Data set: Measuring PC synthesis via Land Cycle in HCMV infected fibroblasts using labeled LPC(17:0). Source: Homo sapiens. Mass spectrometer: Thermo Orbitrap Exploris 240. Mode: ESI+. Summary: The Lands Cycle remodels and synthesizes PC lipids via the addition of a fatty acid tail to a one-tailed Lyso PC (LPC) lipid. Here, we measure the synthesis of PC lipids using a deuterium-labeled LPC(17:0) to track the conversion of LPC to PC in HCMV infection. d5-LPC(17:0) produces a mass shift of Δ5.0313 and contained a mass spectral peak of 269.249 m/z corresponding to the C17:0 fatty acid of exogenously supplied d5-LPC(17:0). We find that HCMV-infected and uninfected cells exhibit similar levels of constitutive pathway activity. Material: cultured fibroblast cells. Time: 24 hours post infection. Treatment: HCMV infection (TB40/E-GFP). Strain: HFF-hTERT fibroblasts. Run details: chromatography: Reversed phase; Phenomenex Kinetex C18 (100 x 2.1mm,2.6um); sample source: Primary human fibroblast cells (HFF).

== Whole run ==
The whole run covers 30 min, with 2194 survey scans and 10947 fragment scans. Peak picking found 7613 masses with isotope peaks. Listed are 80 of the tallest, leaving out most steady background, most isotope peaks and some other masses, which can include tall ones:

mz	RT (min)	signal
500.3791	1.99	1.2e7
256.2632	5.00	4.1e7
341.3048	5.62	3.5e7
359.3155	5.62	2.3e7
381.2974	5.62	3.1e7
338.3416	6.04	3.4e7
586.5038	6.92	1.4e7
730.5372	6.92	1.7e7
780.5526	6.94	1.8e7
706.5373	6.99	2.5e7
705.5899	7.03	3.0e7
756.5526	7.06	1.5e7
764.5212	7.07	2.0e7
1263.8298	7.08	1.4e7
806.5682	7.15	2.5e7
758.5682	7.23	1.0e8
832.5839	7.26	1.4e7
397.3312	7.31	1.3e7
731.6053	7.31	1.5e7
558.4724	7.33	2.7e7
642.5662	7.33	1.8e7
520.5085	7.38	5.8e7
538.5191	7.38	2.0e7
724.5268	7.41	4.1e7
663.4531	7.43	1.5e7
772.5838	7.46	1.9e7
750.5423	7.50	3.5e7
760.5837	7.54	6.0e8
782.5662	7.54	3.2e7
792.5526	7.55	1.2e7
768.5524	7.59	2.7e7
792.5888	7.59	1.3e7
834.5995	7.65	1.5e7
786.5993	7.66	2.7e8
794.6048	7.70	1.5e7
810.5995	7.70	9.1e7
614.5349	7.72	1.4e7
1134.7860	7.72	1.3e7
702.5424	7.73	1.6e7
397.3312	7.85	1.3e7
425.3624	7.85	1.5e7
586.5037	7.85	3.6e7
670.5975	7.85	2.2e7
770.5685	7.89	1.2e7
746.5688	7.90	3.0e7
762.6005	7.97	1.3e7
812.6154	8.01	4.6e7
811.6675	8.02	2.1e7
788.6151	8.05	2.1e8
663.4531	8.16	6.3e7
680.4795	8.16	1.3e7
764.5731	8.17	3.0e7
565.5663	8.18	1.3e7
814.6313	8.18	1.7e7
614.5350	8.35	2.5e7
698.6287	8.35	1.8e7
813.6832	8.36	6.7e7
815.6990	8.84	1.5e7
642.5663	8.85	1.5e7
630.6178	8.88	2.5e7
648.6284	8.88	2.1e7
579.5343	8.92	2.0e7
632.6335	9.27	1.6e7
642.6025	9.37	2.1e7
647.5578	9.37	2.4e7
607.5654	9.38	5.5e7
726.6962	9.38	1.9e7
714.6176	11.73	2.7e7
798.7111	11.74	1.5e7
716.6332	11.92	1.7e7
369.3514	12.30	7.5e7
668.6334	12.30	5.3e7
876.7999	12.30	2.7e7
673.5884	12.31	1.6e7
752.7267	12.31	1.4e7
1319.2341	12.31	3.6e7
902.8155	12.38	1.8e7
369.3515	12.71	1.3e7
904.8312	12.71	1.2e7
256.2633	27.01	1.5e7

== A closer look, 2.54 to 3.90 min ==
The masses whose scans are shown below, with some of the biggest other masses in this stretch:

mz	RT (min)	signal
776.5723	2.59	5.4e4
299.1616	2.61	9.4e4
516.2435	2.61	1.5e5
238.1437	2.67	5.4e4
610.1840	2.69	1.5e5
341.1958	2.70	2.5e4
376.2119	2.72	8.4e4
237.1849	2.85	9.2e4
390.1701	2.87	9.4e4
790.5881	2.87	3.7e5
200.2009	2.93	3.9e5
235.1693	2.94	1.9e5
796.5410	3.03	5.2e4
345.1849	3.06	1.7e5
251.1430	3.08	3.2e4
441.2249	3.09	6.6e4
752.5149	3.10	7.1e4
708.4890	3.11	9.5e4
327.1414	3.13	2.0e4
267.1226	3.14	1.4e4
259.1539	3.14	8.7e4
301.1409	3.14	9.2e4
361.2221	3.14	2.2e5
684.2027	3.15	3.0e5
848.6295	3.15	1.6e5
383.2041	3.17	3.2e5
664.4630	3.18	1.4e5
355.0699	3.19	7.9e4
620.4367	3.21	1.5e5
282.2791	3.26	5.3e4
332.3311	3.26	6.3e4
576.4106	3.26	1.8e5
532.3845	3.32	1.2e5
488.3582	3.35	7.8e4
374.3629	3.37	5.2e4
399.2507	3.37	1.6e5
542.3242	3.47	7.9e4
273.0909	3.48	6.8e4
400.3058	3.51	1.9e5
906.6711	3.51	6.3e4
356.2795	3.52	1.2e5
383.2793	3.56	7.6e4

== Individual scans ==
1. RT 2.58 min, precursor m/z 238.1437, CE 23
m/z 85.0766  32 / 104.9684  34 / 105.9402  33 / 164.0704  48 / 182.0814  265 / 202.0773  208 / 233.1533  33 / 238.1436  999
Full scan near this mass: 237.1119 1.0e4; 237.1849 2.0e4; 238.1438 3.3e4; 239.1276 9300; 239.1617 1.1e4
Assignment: Composition C13H20NO3+; not identified further. This scan alone may not settle the call.

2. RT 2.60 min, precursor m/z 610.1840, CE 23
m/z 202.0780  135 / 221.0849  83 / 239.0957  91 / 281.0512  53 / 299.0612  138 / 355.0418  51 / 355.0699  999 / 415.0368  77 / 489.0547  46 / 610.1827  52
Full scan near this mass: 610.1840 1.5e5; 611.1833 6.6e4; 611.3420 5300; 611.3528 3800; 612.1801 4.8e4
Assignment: Reads as siloxane background ion. (p = 0.95)

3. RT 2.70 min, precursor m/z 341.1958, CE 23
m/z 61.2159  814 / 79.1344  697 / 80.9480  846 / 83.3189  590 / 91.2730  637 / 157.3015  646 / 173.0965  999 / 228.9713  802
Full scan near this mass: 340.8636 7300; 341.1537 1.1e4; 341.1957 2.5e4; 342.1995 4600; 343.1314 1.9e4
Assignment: Ion formula probably C18H29O6+. This ion alone may not settle the call. Some main peaks are unassigned, so the spectrum may be mixed.

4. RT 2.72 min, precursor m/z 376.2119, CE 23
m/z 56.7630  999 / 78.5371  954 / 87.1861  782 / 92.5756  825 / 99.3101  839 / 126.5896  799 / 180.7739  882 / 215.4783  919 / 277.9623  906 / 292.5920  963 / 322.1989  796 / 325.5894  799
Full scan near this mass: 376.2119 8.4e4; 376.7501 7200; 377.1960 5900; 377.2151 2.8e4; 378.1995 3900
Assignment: Ion formula probably C21H30NO5+. This ion alone may not settle the call. Some main peaks are unassigned, so the spectrum may be mixed.

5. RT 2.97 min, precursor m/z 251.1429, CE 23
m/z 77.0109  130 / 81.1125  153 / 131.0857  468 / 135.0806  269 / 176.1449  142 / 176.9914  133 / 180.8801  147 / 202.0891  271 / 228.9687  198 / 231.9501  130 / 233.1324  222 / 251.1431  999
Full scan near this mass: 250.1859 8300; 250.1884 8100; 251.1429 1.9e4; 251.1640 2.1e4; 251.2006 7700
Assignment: Ion formula probably C18H19O+. This scan alone may not settle the call. The spectrum may be mixed.

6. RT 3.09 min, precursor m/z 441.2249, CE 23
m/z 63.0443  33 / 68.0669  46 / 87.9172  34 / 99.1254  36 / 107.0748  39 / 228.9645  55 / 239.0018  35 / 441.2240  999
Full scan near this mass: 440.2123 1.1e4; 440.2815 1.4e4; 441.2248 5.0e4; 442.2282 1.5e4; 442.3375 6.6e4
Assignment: Ion formula probably C24H34NaO6+. This scan alone may not settle the call.

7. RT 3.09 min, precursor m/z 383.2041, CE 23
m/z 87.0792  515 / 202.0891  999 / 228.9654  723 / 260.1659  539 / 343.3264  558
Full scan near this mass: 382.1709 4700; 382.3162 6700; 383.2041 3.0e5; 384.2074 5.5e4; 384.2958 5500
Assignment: Ion formula probably C18H32NaO7+. This scan alone may not settle the call. Some main peaks are unassigned, so the spectrum may be mixed.

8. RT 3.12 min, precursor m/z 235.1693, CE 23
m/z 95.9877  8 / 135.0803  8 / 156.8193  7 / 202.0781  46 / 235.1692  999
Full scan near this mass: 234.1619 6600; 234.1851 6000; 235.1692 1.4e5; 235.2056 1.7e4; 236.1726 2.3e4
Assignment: Ion formula probably C15H23O2+. This scan alone may not settle the call.

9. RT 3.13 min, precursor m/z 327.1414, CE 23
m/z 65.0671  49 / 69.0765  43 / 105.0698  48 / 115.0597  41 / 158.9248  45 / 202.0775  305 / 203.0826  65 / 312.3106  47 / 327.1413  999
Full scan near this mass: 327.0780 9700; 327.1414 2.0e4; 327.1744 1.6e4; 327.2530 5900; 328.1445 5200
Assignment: Ion formula probably C14H24NaO7+. This ion alone may not settle the call. The spectrum may be mixed.

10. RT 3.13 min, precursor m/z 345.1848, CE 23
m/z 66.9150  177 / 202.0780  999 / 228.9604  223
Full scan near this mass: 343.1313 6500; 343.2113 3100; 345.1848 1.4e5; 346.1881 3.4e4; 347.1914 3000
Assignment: Ion formula probably C24H25O2+. This scan alone may not settle the call. (p = 0.74).
Annotated peaks:
- 202.0780 C16H10+•

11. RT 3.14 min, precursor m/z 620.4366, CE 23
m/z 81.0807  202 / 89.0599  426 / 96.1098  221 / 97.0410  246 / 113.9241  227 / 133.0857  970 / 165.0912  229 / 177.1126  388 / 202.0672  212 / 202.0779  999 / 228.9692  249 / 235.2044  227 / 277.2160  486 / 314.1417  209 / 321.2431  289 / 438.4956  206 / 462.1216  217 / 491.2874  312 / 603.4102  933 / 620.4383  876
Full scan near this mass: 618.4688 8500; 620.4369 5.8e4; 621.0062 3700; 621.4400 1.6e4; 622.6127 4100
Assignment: [M+NH4]+ of C32H58O10; a weak lead is CCCCCCCCc1ccc(OCCOCCOCCOCCOCCOCCOCCOCCOCCO)cc1 or something close to it. (p = 0.50).
Annotated peaks:
- 89.0599 C4H9O2+
- 133.0857 C6H13O3+
- 165.0912 C10H13O2+
- 177.1126 C8H17O4+
- 202.0779 C16H10+•
- 277.2160 C18H29O2+
- 321.2431 C20H33O3+
- 603.4102 C32H59O10+ (NH3 lost)
- 620.4383 precursor
Possible structures for C32H58O10 [M+NH4]+ (probability):
- 0.34 CCCCCCCCc1ccc(OCCOCCOCCOCCOCCOCCOCCOCCOCCO)cc1
- 0.04 CC(C)CCCCCc1ccc(OCCOCCOCCOCCOCCOCCOCCOCCOCCO)cc1
- 0.62 other

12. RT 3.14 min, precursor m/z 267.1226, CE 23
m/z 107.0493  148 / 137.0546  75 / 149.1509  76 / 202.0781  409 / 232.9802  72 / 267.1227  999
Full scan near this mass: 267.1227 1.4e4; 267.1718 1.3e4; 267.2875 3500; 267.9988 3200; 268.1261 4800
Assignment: Composition C14H19O5+; not identified further. This scan alone may not settle the call. The spectrum may be mixed.

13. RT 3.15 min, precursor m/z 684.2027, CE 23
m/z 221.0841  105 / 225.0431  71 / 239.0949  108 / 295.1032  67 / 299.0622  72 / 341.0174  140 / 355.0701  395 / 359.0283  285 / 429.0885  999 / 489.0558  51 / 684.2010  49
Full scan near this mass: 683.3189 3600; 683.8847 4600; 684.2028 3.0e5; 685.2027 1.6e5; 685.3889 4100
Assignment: Reads as siloxane background ion. (p = 0.95)

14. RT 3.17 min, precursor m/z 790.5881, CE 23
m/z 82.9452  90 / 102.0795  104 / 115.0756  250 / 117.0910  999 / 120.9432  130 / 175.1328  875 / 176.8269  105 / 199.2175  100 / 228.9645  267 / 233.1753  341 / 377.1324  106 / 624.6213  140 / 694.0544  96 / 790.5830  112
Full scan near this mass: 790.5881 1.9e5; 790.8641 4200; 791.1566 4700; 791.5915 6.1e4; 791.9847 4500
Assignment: [M+NH4]+ of C39H80O14, probably CC(O)COC(C)COC(C)COC(C)COC(C)COC(C)COC(C)COC(C)COC(C)COC(C)COC(C)COC(C)COC(C)CO. (p = 0.72). Likely class: Organooxygen compounds.
Annotated peaks:
- 115.0756 C6H11O2+
- 117.0910 C6H13O2+
- 175.1328 C9H19O3+
- 233.1753 C12H25O4+
- 790.5830 precursor
Possible structures for C39H80O14 [M+NH4]+ (probability):
- 0.72 CC(O)COC(C)COC(C)COC(C)COC(C)COC(C)COC(C)COC(C)COC(C)COC(C)COC(C)COC(C)COC(C)CO
- 0.28 other

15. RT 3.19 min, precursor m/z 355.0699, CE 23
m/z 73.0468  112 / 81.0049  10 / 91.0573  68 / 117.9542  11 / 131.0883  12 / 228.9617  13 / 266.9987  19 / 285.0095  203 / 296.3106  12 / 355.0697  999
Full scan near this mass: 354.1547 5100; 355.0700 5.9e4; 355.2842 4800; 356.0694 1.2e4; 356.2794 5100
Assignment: Reads as siloxane background ion. (p = 0.95)

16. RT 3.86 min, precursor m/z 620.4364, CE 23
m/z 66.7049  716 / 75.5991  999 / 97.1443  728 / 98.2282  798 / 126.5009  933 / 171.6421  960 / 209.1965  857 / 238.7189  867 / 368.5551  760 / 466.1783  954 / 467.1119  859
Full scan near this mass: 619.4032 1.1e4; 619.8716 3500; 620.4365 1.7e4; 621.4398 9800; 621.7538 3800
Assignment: Composition C32H62NO10+; not identified further. This scan alone may not settle the call. Some main peaks are unassigned, so the spectrum may be mixed.

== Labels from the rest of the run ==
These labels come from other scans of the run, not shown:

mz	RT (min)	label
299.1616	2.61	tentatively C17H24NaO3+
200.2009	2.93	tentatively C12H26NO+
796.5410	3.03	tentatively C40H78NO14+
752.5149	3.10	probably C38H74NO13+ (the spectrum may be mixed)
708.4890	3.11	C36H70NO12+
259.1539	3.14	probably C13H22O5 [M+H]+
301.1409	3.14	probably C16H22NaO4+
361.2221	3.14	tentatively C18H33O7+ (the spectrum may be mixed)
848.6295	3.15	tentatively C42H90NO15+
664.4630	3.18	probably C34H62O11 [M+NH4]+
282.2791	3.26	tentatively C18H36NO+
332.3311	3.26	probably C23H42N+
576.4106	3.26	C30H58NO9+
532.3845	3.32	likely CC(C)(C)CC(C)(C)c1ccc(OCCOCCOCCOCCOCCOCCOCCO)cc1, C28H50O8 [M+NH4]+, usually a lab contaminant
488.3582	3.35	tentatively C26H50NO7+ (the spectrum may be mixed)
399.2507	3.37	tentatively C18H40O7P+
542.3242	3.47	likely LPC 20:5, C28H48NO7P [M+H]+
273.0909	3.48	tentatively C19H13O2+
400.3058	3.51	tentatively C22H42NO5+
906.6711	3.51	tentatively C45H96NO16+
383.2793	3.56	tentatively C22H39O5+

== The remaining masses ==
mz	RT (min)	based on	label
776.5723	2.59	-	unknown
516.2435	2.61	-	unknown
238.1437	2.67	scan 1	probably C13H20NO3+
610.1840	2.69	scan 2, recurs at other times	probably a siloxane background ion (perhaps background, or a peak's tail)
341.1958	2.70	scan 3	tentatively C18H29O6+ (the spectrum may be mixed)
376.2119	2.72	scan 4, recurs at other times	tentatively C21H30NO5+ (the spectrum may be mixed) (perhaps background, or a peak's tail)
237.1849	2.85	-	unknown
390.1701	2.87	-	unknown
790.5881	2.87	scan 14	likely CC(O)COC(C)COC(C)COC(C)COC(C)COC(C)COC(C)COC(C)COC(C)COC(C)COC(C)COC(C)COC(C)CO, C39H80O14 [M+NH4]+, usually a lab contaminant
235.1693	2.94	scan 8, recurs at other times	tentatively C15H23O2+ (perhaps background, or a peak's tail)
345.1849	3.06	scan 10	tentatively C24H25O2+
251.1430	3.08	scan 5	tentatively C18H19O+ (the spectrum may be mixed)
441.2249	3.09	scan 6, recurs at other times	tentatively C24H34NaO6+ (perhaps background, or a peak's tail)
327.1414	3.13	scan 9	tentatively C14H24NaO7+ (the spectrum may be mixed)
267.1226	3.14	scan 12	probably C14H19O5+ (the spectrum may be mixed)
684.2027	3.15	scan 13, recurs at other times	probably a siloxane background ion (perhaps background, or a peak's tail)
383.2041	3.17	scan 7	tentatively C18H32NaO7+ (the spectrum may be mixed)
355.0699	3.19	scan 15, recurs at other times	probably a siloxane background ion (perhaps background, or a peak's tail)
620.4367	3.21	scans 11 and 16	tentatively CCCCCCCCc1ccc(OCCOCCOCCOCCOCCOCCOCCOCCOCCO)cc1 or an isomer, C32H58O10 [M+NH4]+, usually a lab contaminant
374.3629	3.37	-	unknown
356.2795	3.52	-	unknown